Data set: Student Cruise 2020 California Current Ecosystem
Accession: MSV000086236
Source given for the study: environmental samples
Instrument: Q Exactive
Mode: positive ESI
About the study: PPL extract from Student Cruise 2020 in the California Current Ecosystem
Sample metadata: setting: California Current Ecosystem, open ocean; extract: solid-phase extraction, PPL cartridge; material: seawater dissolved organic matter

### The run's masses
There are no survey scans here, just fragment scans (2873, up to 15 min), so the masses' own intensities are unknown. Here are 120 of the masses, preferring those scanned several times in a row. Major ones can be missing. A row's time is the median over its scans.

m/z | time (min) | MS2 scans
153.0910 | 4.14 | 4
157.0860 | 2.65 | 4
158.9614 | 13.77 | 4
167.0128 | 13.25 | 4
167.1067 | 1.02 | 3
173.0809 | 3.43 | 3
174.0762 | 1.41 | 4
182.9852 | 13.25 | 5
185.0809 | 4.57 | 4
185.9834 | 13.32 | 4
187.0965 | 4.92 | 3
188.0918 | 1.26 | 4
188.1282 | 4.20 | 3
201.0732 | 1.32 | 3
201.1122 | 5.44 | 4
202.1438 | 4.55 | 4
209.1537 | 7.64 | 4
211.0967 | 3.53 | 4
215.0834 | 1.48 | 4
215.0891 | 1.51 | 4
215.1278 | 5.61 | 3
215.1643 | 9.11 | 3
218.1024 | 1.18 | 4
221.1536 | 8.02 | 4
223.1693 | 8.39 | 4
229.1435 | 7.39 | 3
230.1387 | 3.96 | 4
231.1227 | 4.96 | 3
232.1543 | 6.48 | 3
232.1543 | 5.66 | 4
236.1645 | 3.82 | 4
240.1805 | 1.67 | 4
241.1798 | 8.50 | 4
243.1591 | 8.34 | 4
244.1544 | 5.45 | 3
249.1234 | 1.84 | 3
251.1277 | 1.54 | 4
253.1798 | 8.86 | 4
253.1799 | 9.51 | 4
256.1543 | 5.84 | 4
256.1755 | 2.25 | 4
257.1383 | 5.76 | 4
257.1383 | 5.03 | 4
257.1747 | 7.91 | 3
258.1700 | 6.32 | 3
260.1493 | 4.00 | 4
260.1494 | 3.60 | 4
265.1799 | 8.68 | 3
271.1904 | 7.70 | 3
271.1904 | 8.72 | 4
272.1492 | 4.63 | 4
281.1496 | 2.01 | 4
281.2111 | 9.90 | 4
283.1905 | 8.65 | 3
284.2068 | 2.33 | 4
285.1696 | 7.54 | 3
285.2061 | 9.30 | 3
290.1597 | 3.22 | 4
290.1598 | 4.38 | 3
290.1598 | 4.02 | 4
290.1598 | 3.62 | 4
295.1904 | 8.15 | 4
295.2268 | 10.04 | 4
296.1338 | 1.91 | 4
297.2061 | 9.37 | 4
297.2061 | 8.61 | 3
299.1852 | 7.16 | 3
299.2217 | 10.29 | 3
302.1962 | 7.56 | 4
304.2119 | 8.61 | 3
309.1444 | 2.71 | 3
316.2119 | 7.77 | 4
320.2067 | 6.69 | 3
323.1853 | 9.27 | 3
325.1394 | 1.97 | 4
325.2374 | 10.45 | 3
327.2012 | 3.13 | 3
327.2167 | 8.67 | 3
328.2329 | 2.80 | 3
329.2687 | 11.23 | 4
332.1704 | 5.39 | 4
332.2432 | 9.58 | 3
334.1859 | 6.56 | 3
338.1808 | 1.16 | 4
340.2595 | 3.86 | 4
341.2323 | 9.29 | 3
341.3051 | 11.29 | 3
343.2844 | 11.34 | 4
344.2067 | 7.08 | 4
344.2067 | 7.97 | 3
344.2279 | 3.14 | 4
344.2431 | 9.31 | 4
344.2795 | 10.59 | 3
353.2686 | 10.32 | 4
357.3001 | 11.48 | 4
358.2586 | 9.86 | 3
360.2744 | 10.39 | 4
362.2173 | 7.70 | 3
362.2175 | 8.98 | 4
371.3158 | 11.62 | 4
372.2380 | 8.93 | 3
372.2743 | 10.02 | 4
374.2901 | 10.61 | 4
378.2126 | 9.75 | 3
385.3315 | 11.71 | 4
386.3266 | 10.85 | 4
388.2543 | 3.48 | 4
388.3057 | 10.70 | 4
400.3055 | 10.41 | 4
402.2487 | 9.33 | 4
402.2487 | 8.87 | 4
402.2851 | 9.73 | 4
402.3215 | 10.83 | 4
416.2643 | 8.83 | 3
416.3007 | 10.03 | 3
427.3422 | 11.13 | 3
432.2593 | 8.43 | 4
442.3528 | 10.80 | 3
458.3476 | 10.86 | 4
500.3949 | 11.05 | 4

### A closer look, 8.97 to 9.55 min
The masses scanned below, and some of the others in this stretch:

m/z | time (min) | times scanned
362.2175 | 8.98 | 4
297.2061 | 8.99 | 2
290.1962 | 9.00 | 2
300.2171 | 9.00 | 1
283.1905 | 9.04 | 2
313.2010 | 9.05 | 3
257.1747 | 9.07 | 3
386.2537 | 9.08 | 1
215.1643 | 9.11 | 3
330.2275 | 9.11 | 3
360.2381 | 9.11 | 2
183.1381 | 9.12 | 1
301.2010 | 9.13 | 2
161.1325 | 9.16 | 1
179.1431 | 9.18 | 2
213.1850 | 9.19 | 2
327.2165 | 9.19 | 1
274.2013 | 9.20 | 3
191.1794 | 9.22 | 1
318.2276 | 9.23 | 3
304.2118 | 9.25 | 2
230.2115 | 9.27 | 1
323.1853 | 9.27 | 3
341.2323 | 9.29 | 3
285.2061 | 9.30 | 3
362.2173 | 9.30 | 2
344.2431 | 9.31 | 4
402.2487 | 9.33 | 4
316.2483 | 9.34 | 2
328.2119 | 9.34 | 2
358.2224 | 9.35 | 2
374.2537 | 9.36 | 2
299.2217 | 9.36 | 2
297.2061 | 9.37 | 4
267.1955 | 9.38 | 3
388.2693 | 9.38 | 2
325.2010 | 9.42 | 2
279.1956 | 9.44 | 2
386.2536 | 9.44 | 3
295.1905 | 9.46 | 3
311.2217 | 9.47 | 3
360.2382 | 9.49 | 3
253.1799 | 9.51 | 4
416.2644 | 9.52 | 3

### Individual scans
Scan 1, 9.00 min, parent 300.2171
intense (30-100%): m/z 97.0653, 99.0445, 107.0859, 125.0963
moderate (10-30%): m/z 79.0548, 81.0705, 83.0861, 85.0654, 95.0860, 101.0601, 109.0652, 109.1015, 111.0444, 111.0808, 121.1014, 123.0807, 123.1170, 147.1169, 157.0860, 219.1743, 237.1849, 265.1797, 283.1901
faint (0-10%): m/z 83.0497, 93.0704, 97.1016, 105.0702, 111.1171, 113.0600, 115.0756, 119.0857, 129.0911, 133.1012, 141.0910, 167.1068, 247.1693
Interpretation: Ion formula C16H30NO4+; adduct and structure open. (p = 0.99).
Peak assignments: m/z 265.1797 C16H25O3+ (loss of H2O + NH3); m/z 247.1693 C16H23O2+ (loss of 2 H2O + NH3); m/z 237.1849 C15H25O2+ (loss of CH5NO2); m/z 219.1743 C15H23O+; m/z 167.1068 C10H15O2+; m/z 157.0860 C8H13O3+; m/z 147.1169 C11H15+; m/z 141.0910 C8H13O2+; m/z 129.0911 C7H13O2+; m/z 119.0857 C9H11+; m/z 115.0756 C6H11O2+; m/z 113.0600 C6H9O2+; m/z 111.1171 C8H15+; m/z 111.0808 C7H11O+; m/z 111.0444 C6H7O2+; m/z 109.1015 C8H13+; m/z 109.0652 C7H9O+; m/z 107.0859 C8H11+; m/z 105.0702 C8H9+; m/z 101.0601 C5H9O2+; m/z 99.0445 C5H7O2+; m/z 97.1016 C7H13+; m/z 97.0653 C6H9O+; m/z 95.0860 C7H11+; m/z 93.0704 C7H9+; m/z 85.0654 C5H9O+; m/z 83.0861 C6H11+; m/z 83.0497 C5H7O+; m/z 81.0705 C6H9+; m/z 79.0548 C6H7+

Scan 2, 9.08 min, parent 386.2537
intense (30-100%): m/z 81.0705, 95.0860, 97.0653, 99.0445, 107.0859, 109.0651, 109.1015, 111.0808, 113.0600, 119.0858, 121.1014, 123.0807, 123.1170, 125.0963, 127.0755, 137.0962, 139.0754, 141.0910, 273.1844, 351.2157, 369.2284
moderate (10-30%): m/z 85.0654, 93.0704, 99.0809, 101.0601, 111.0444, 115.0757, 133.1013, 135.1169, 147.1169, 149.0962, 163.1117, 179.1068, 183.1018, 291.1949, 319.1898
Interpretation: Ion formula C20H36NO6+; adduct and structure open. (p = 1.00).
Peak assignments: m/z 369.2284 C20H33O6+ (loss of NH3); m/z 183.1018 C10H15O3+; m/z 179.1068 C11H15O2+; m/z 163.1117 C11H15O+; m/z 149.0962 C10H13O+; m/z 147.1169 C11H15+; m/z 141.0910 C8H13O2+; m/z 139.0754 C8H11O2+; m/z 127.0755 C7H11O2+; m/z 119.0858 C9H11+; m/z 115.0757 C6H11O2+; m/z 113.0600 C6H9O2+; m/z 111.0808 C7H11O+; m/z 111.0444 C6H7O2+; m/z 109.1015 C8H13+; m/z 109.0651 C7H9O+; m/z 107.0859 C8H11+; m/z 101.0601 C5H9O2+; m/z 99.0809 C6H11O+; m/z 99.0445 C5H7O2+; m/z 97.0653 C6H9O+; m/z 95.0860 C7H11+; m/z 93.0704 C7H9+; m/z 85.0654 C5H9O+; m/z 81.0705 C6H9+

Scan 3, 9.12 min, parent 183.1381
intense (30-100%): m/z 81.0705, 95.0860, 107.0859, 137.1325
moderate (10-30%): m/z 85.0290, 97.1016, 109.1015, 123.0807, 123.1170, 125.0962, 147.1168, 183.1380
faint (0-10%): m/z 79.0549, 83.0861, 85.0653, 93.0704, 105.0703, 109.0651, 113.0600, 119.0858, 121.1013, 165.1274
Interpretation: Ion formula C11H19O2+; adduct and structure open. (p = 1.00).
Peak assignments: m/z 183.1380 precursor; m/z 165.1274 C11H17O+ (loss of H2O); m/z 147.1168 C11H15+ (loss of 2 H2O); m/z 137.1325 C10H17+ (loss of CH2O2); m/z 119.0858 C9H11+; m/z 113.0600 C6H9O2+ (loss of C5H10); m/z 109.1015 C8H13+ (loss of C3H6O2); m/z 109.0651 C7H9O+ (loss of C4H10O); m/z 107.0859 C8H11+ (loss of C3H8O2); m/z 105.0703 C8H9+; m/z 97.1016 C7H13+ (loss of C4H6O2); m/z 95.0860 C7H11+ (loss of C4H8O2); m/z 93.0704 C7H9+ (loss of C4H10O2); m/z 85.0653 C5H9O+ (loss of C6H10O); m/z 85.0290 C4H5O2+ (loss of C7H14); m/z 83.0861 C6H11+; m/z 81.0705 C6H9+; m/z 79.0549 C6H7+

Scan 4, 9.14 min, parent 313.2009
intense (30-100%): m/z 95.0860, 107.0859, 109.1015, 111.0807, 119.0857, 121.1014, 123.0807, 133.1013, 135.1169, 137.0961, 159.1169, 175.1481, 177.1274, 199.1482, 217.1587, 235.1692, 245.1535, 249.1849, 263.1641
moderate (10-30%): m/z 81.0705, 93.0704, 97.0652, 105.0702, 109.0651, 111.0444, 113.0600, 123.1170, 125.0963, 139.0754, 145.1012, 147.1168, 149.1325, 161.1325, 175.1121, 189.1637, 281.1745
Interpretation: Ion formula C17H29O5+; adduct and structure open. (p = 1.00).
Peak assignments: m/z 263.1641 C16H23O3+; m/z 249.1849 C16H25O2+ (loss of CH2O2 + H2O); m/z 245.1535 C16H21O2+; m/z 235.1692 C15H23O2+ (loss of C2H6O3); m/z 217.1587 C15H21O+; m/z 199.1482 C15H19+; m/z 189.1637 C14H21+; m/z 177.1274 C12H17O+; m/z 175.1481 C13H19+; m/z 161.1325 C12H17+; m/z 159.1169 C12H15+; m/z 149.1325 C11H17+; m/z 147.1168 C11H15+; m/z 145.1012 C11H13+; m/z 139.0754 C8H11O2+; m/z 119.0857 C9H11+; m/z 113.0600 C6H9O2+; m/z 111.0807 C7H11O+; m/z 111.0444 C6H7O2+; m/z 109.1015 C8H13+; m/z 109.0651 C7H9O+; m/z 107.0859 C8H11+; m/z 105.0702 C8H9+; m/z 97.0652 C6H9O+; m/z 95.0860 C7H11+; m/z 93.0704 C7H9+; m/z 81.0705 C6H9+

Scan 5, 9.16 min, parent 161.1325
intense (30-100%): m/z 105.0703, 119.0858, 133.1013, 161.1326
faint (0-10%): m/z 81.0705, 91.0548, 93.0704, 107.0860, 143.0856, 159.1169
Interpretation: Ion formula C12H17+; adduct and structure open. (p = 0.99).
Peak assignments: m/z 161.1326 precursor; m/z 119.0858 C9H11+ (loss of C3H6); m/z 107.0860 C8H11+ (loss of C4H6); m/z 105.0703 C8H9+ (loss of C4H8); m/z 91.0548 C7H7+ (loss of C5H10); m/z 81.0705 C6H9+ (loss of C6H8)

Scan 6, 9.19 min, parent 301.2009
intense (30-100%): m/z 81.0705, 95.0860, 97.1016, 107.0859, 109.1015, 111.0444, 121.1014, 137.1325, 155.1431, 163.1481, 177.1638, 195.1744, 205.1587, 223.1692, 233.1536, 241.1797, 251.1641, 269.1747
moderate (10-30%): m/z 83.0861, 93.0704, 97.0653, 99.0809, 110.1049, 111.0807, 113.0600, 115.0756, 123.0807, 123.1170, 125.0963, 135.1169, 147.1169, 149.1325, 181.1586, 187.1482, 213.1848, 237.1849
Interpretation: Ion C16H29O5+, likely [M+H]+ of C16H28O5; structure open. (p = 0.98).
Peak assignments: m/z 269.1747 C15H25O4+ (loss of CH4O); m/z 251.1641 C15H23O3+; m/z 241.1797 C14H25O3+ (loss of C2H4O2); m/z 237.1849 C15H25O2+ (loss of CH2O2 + H2O); m/z 233.1536 C15H21O2+; m/z 223.1692 C14H23O2+ (loss of C2H6O3); m/z 213.1848 C13H25O2+ (loss of C3H4O3); m/z 205.1587 C14H21O+; m/z 195.1744 C13H23O+; m/z 187.1482 C14H19+; m/z 181.1586 C12H21O+; m/z 177.1638 C13H21+; m/z 163.1481 C12H19+; m/z 155.1431 C10H19O+; m/z 149.1325 C11H17+; m/z 147.1169 C11H15+; m/z 137.1325 C10H17+; m/z 115.0756 C6H11O2+; m/z 113.0600 C6H9O2+; m/z 111.0807 C7H11O+; m/z 111.0444 C6H7O2+; m/z 109.1015 C8H13+; m/z 107.0859 C8H11+; m/z 99.0809 C6H11O+; m/z 97.1016 C7H13+; m/z 97.0653 C6H9O+; m/z 95.0860 C7H11+; m/z 93.0704 C7H9+; m/z 83.0861 C6H11+; m/z 81.0705 C6H9+

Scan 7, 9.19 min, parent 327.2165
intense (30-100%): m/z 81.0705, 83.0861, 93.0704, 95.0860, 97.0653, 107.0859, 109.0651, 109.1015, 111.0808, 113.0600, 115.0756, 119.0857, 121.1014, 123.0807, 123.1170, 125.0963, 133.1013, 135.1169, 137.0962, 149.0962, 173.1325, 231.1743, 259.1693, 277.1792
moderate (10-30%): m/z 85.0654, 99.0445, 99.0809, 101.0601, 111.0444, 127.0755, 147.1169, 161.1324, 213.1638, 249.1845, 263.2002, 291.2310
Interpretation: Ion formula C18H31O5+; adduct and structure open. Another ion of the same compound would help confirm this. (p = 0.94).
Peak assignments: m/z 259.1693 C17H23O2+; m/z 231.1743 C16H23O+; m/z 213.1638 C16H21+; m/z 173.1325 C13H17+; m/z 161.1324 C12H17+; m/z 149.0962 C10H13O+; m/z 147.1169 C11H15+; m/z 127.0755 C7H11O2+; m/z 119.0857 C9H11+; m/z 115.0756 C6H11O2+; m/z 113.0600 C6H9O2+; m/z 111.0808 C7H11O+; m/z 111.0444 C6H7O2+; m/z 109.1015 C8H13+; m/z 109.0651 C7H9O+; m/z 107.0859 C8H11+; m/z 101.0601 C5H9O2+; m/z 99.0809 C6H11O+; m/z 99.0445 C5H7O2+; m/z 97.0653 C6H9O+; m/z 95.0860 C7H11+; m/z 93.0704 C7H9+; m/z 85.0654 C5H9O+; m/z 83.0861 C6H11+; m/z 81.0705 C6H9+

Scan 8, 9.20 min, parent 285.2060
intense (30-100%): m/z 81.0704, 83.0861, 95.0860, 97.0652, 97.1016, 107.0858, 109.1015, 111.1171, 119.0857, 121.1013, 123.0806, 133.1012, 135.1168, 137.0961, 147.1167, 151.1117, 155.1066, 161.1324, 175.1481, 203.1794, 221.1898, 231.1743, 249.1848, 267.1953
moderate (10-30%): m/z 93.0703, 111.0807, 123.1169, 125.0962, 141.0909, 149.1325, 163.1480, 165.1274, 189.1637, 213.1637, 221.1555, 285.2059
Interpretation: Ion formula C16H29O4+; adduct and structure open. (p = 0.99).
Peak assignments: m/z 285.2059 precursor; m/z 249.1848 C16H25O2+ (loss of 2 H2O); m/z 231.1743 C16H23O+ (loss of 3 H2O); m/z 221.1898 C15H25O+ (loss of CH2O2 + H2O); m/z 213.1637 C16H21+; m/z 203.1794 C15H23+; m/z 189.1637 C14H21+; m/z 175.1481 C13H19+; m/z 165.1274 C11H17O+; m/z 163.1480 C12H19+; m/z 155.1066 C9H15O2+; m/z 151.1117 C10H15O+; m/z 149.1325 C11H17+; m/z 147.1167 C11H15+; m/z 141.0909 C8H13O2+; m/z 119.0857 C9H11+; m/z 111.1171 C8H15+; m/z 111.0807 C7H11O+; m/z 109.1015 C8H13+; m/z 107.0858 C8H11+; m/z 97.1016 C7H13+; m/z 97.0652 C6H9O+; m/z 95.0860 C7H11+; m/z 93.0703 C7H9+; m/z 83.0861 C6H11+; m/z 81.0704 C6H9+

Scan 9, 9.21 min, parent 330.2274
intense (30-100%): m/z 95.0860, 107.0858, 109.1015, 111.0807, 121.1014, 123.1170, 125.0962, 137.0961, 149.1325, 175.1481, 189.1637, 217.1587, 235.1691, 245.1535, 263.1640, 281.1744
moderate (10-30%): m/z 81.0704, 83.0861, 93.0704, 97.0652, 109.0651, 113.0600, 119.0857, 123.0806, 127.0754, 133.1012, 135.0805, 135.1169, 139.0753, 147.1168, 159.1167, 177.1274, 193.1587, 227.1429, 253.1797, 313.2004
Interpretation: Ion C17H32NO5+, likely [M+NH4]+ of C17H28O5; structure open. (p = 0.96).
Peak assignments: m/z 253.1797 C15H25O3+ (loss of C2H7NO2); m/z 245.1535 C16H21O2+; m/z 235.1691 C15H23O2+; m/z 227.1429 C16H19O+; m/z 217.1587 C15H21O+; m/z 193.1587 C13H21O+; m/z 189.1637 C14H21+; m/z 177.1274 C12H17O+; m/z 175.1481 C13H19+; m/z 159.1167 C12H15+; m/z 149.1325 C11H17+; m/z 147.1168 C11H15+; m/z 139.0753 C8H11O2+; m/z 127.0754 C7H11O2+; m/z 119.0857 C9H11+; m/z 113.0600 C6H9O2+; m/z 111.0807 C7H11O+; m/z 109.1015 C8H13+; m/z 109.0651 C7H9O+; m/z 107.0858 C8H11+; m/z 97.0652 C6H9O+; m/z 95.0860 C7H11+; m/z 93.0704 C7H9+; m/z 83.0861 C6H11+; m/z 81.0704 C6H9+

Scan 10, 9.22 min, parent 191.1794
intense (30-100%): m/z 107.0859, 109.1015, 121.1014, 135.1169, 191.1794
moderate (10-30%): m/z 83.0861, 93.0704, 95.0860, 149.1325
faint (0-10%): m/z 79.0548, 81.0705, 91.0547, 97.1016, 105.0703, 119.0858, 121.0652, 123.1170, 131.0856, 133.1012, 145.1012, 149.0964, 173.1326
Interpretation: Ion formula C14H23+; adduct and structure open. (p = 1.00).
Peak assignments: m/z 191.1794 precursor; m/z 149.1325 C11H17+ (loss of C3H6); m/z 119.0858 C9H11+ (loss of C5H12); m/z 109.1015 C8H13+ (loss of C6H10); m/z 107.0859 C8H11+ (loss of C6H12); m/z 105.0703 C8H9+ (loss of C6H14); m/z 97.1016 C7H13+ (loss of C7H10); m/z 95.0860 C7H11+ (loss of C7H12); m/z 93.0704 C7H9+ (loss of C7H14); m/z 83.0861 C6H11+; m/z 81.0705 C6H9+

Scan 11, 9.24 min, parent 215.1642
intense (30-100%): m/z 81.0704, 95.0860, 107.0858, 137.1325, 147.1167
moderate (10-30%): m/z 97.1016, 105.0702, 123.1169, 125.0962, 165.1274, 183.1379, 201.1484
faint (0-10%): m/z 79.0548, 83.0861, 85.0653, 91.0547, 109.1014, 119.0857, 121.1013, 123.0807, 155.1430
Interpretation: Ion C12H23O3+, likely [M+H]+ of C12H22O3; structure open. (p = 0.96).
Peak assignments: m/z 201.1484 C11H21O3+ (loss of CH2); m/z 183.1379 C11H19O2+ (loss of CH4O); m/z 165.1274 C11H17O+; m/z 155.1430 C10H19O+ (loss of C2H4O2); m/z 147.1167 C11H15+; m/z 137.1325 C10H17+ (loss of C2H6O3); m/z 119.0857 C9H11+; m/z 109.1014 C8H13+; m/z 107.0858 C8H11+; m/z 105.0702 C8H9+; m/z 97.1016 C7H13+; m/z 95.0860 C7H11+; m/z 91.0547 C7H7+; m/z 85.0653 C5H9O+; m/z 83.0861 C6H11+; m/z 81.0704 C6H9+; m/z 79.0548 C6H7+

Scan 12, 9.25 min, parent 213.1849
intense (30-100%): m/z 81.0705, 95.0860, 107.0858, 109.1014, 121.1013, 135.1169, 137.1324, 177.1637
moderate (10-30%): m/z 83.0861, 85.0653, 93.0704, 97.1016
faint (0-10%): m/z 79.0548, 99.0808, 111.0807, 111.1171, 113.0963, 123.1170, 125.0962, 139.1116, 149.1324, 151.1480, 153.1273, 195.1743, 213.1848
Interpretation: Ion C13H25O2+, likely [M+H]+ of C13H24O2; structure open. (p = 0.91).
Peak assignments: m/z 213.1848 precursor; m/z 177.1637 C13H21+ (loss of 2 H2O); m/z 153.1273 C10H17O+ (loss of C3H8O); m/z 151.1480 C11H19+ (loss of C2H6O2); m/z 149.1324 C11H17+; m/z 139.1116 C9H15O+ (loss of C4H10O); m/z 137.1324 C10H17+ (loss of C3H8O2); m/z 113.0963 C7H13O+; m/z 109.1014 C8H13+; m/z 107.0858 C8H11+; m/z 99.0808 C6H11O+; m/z 97.1016 C7H13+; m/z 95.0860 C7H11+; m/z 93.0704 C7H9+; m/z 85.0653 C5H9O+; m/z 83.0861 C6H11+; m/z 81.0705 C6H9+; m/z 79.0548 C6H7+

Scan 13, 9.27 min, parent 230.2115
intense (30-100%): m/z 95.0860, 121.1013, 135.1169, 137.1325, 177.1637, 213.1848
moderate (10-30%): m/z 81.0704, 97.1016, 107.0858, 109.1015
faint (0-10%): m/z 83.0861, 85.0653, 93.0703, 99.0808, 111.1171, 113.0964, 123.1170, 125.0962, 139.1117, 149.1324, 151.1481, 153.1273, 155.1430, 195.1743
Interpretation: Appears at about the same time as scan 12, and the two masses fit one molecule, C13H24O2, as [M+H]+ there and [M+NH4]+ here. The ion is then C13H28NO2+.
Peak assignments: m/z 213.1848 C13H25O2+ (loss of NH3); m/z 195.1743 C13H23O+ (loss of H2O + NH3); m/z 177.1637 C13H21+ (loss of 2 H2O + NH3); m/z 155.1430 C10H19O+ (loss of C3H9NO); m/z 153.1273 C10H17O+; m/z 151.1481 C11H19+; m/z 149.1324 C11H17+; m/z 137.1325 C10H17+; m/z 113.0964 C7H13O+; m/z 111.1171 C8H15+; m/z 109.1015 C8H13+; m/z 107.0858 C8H11+; m/z 99.0808 C6H11O+; m/z 97.1016 C7H13+; m/z 95.0860 C7H11+; m/z 93.0703 C7H9+; m/z 85.0653 C5H9O+; m/z 83.0861 C6H11+; m/z 81.0704 C6H9+

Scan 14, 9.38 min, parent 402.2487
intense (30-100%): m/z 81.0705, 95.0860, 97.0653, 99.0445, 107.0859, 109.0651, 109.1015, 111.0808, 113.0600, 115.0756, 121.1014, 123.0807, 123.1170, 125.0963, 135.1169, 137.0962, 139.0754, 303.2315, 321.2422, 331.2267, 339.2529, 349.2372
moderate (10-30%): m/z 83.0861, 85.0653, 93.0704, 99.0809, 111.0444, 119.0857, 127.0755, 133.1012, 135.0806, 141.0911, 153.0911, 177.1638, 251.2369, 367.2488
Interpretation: Best ion formula, uncertain: C20H36NO7+. A better scan would help confirm this. (p = 0.79).
Peak assignments: m/z 251.2369 C17H31O+; m/z 177.1638 C13H21+; m/z 153.0911 C9H13O2+; m/z 141.0911 C8H13O2+; m/z 139.0754 C8H11O2+; m/z 127.0755 C7H11O2+; m/z 119.0857 C9H11+; m/z 115.0756 C6H11O2+; m/z 113.0600 C6H9O2+; m/z 111.0808 C7H11O+; m/z 111.0444 C6H7O2+; m/z 109.1015 C8H13+; m/z 109.0651 C7H9O+; m/z 107.0859 C8H11+; m/z 99.0809 C6H11O+; m/z 99.0445 C5H7O2+; m/z 97.0653 C6H9O+; m/z 95.0860 C7H11+; m/z 93.0704 C7H9+; m/z 85.0653 C5H9O+; m/z 83.0861 C6H11+; m/z 81.0705 C6H9+

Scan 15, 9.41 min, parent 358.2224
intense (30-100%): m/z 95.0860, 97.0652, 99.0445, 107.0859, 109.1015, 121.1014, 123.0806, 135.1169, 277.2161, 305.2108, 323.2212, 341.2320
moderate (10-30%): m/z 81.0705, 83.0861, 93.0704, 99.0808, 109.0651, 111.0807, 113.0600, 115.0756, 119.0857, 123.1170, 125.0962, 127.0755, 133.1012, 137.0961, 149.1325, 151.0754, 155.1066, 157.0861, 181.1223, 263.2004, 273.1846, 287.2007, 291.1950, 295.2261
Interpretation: Ion C18H32NO6+, likely [M+NH4]+ of C18H28O6; structure open. (p = 0.88).
Peak assignments: m/z 263.2004 C17H27O2+ (loss of CH5NO4); m/z 181.1223 C11H17O2+; m/z 157.0861 C8H13O3+; m/z 155.1066 C9H15O2+; m/z 151.0754 C9H11O2+; m/z 149.1325 C11H17+; m/z 127.0755 C7H11O2+; m/z 119.0857 C9H11+; m/z 115.0756 C6H11O2+; m/z 113.0600 C6H9O2+; m/z 111.0807 C7H11O+; m/z 109.1015 C8H13+; m/z 109.0651 C7H9O+; m/z 107.0859 C8H11+; m/z 99.0808 C6H11O+; m/z 99.0445 C5H7O2+; m/z 97.0652 C6H9O+; m/z 95.0860 C7H11+; m/z 93.0704 C7H9+; m/z 83.0861 C6H11+; m/z 81.0705 C6H9+

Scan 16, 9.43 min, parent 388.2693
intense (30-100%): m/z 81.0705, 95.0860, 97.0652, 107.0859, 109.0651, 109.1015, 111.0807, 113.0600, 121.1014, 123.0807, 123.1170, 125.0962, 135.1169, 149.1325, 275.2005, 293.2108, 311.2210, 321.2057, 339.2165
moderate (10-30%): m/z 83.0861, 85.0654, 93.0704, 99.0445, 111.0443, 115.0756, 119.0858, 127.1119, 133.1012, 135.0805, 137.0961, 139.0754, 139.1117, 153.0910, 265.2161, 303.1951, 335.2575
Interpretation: Ion C20H38NO6+, likely [M+NH4]+ of C20H34O6; structure open. (p = 0.98).
Peak assignments: m/z 275.2005 C18H27O2+; m/z 265.2161 C17H29O2+; m/z 153.0910 C9H13O2+; m/z 149.1325 C11H17+; m/z 139.1117 C9H15O+; m/z 139.0754 C8H11O2+; m/z 127.1119 C8H15O+; m/z 119.0858 C9H11+; m/z 115.0756 C6H11O2+; m/z 113.0600 C6H9O2+; m/z 111.0807 C7H11O+; m/z 111.0443 C6H7O2+; m/z 109.1015 C8H13+; m/z 109.0651 C7H9O+; m/z 107.0859 C8H11+; m/z 99.0445 C5H7O2+; m/z 97.0652 C6H9O+; m/z 95.0860 C7H11+; m/z 93.0704 C7H9+; m/z 85.0654 C5H9O+; m/z 83.0861 C6H11+; m/z 81.0705 C6H9+

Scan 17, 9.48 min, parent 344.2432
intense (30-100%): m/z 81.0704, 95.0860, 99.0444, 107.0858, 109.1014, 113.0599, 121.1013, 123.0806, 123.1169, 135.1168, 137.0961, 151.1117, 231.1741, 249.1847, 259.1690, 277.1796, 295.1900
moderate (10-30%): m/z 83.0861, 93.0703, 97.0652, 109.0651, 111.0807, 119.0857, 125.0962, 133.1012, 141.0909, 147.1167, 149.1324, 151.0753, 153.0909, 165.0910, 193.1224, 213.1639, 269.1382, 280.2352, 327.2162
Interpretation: Ion C18H34NO5+, likely [M+NH4]+ of C18H30O5; structure open. (p = 0.95).
Peak assignments: m/z 249.1847 C16H25O2+; m/z 231.1741 C16H23O+; m/z 213.1639 C16H21+; m/z 165.0910 C10H13O2+; m/z 153.0909 C9H13O2+; m/z 151.1117 C10H15O+; m/z 151.0753 C9H11O2+; m/z 149.1324 C11H17+; m/z 147.1167 C11H15+; m/z 141.0909 C8H13O2+; m/z 119.0857 C9H11+; m/z 113.0599 C6H9O2+; m/z 111.0807 C7H11O+; m/z 109.1014 C8H13+; m/z 109.0651 C7H9O+; m/z 107.0858 C8H11+; m/z 99.0444 C5H7O2+; m/z 97.0652 C6H9O+; m/z 95.0860 C7H11+; m/z 93.0703 C7H9+; m/z 83.0861 C6H11+; m/z 81.0704 C6H9+

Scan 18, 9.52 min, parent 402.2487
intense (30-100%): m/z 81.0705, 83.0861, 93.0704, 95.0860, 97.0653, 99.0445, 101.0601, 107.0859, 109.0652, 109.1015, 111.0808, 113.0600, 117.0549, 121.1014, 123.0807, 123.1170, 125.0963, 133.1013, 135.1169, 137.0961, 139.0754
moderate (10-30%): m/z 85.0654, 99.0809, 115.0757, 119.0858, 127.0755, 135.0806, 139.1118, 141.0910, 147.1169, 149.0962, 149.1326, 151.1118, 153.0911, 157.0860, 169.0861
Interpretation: Best ion formula, uncertain: C20H36NO7+. A better scan would help confirm this. (p = 0.79).
Peak assignments: m/z 169.0861 C9H13O3+; m/z 157.0860 C8H13O3+; m/z 153.0911 C9H13O2+; m/z 151.1118 C10H15O+; m/z 149.1326 C11H17+; m/z 149.0962 C10H13O+; m/z 147.1169 C11H15+; m/z 141.0910 C8H13O2+; m/z 139.1118 C9H15O+; m/z 139.0754 C8H11O2+; m/z 127.0755 C7H11O2+; m/z 119.0858 C9H11+; m/z 117.0549 C5H9O3+; m/z 115.0757 C6H11O2+; m/z 113.0600 C6H9O2+; m/z 111.0808 C7H11O+; m/z 109.1015 C8H13+; m/z 109.0652 C7H9O+; m/z 107.0859 C8H11+; m/z 101.0601 C5H9O2+; m/z 99.0809 C6H11O+; m/z 99.0445 C5H7O2+; m/z 97.0653 C6H9O+; m/z 95.0860 C7H11+; m/z 93.0704 C7H9+; m/z 85.0654 C5H9O+; m/z 83.0861 C6H11+; m/z 81.0705 C6H9+

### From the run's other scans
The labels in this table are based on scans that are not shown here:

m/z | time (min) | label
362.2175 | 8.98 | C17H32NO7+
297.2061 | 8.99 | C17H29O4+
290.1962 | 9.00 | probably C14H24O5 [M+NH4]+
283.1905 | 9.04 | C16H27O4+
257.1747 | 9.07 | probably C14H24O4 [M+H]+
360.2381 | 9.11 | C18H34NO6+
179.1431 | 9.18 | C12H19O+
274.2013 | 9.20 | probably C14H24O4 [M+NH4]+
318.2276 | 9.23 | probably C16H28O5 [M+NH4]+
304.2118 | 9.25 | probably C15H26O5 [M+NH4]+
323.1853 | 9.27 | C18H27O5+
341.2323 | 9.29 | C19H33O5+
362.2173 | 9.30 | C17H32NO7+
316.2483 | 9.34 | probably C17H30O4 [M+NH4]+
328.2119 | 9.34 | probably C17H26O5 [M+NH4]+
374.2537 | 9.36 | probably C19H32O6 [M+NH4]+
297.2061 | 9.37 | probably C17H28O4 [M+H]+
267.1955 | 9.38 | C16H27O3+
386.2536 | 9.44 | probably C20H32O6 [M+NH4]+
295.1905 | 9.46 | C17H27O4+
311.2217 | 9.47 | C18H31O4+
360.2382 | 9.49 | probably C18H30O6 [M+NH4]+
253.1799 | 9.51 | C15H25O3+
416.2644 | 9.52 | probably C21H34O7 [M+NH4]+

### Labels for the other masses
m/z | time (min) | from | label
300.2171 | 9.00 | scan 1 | C16H30NO4+
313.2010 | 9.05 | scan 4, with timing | probably [M+H]+ of the molecule that gives 330.2275 (C17H28O5)
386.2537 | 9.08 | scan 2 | C20H36NO6+
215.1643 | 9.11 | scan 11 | probably C12H22O3 [M+H]+
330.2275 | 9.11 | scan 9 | probably C17H28O5 [M+NH4]+
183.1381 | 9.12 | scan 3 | C11H19O2+
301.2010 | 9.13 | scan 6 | probably C16H28O5 [M+H]+
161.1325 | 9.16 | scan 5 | C12H17+
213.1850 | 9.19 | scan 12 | probably C13H24O2 [M+H]+
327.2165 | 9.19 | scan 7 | probably C18H31O5+
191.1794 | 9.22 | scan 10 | C14H23+
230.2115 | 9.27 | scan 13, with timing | probably [M+NH4]+ of the molecule that gives 213.1850 (C13H24O2)
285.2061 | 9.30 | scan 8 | C16H29O4+
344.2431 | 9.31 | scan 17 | probably C18H30O5 [M+NH4]+
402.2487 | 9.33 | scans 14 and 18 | tentatively C20H36NO7+
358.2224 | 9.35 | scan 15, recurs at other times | probably C18H28O6 [M+NH4]+ (perhaps background, or a peak's tail)
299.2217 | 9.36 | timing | probably [M+H]+ of the molecule that gives 316.2483 (C17H30O4)
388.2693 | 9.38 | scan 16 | probably C20H34O6 [M+NH4]+
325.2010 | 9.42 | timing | probably [M+H-H2O]+ of the molecule that gives 360.2382 (C18H30O6)
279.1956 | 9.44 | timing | probably [M+H-H2O]+ of the molecule that gives 297.2061 (C17H28O4)

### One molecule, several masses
- At 9.11 min, 2 masses probably come from one molecule, C17H28O5: 330.2275 [M+NH4]+ and 313.2010 [M+H]+.
- At 9.19 min, 2 masses probably come from one molecule, C13H24O2: 213.1850 [M+H]+ and 230.2115 [M+NH4]+.
- At 9.34 min, 2 masses probably come from one molecule, C17H30O4: 316.2483 [M+NH4]+ and 299.2217 [M+H]+.
- At 9.37 min, 2 masses probably come from one molecule, C17H28O4: 297.2061 [M+H]+ and 279.1956 [M+H-H2O]+.
- At 9.49 min, 2 masses probably come from one molecule, C18H30O6: 360.2382 [M+NH4]+ and 325.2010 [M+H-H2O]+.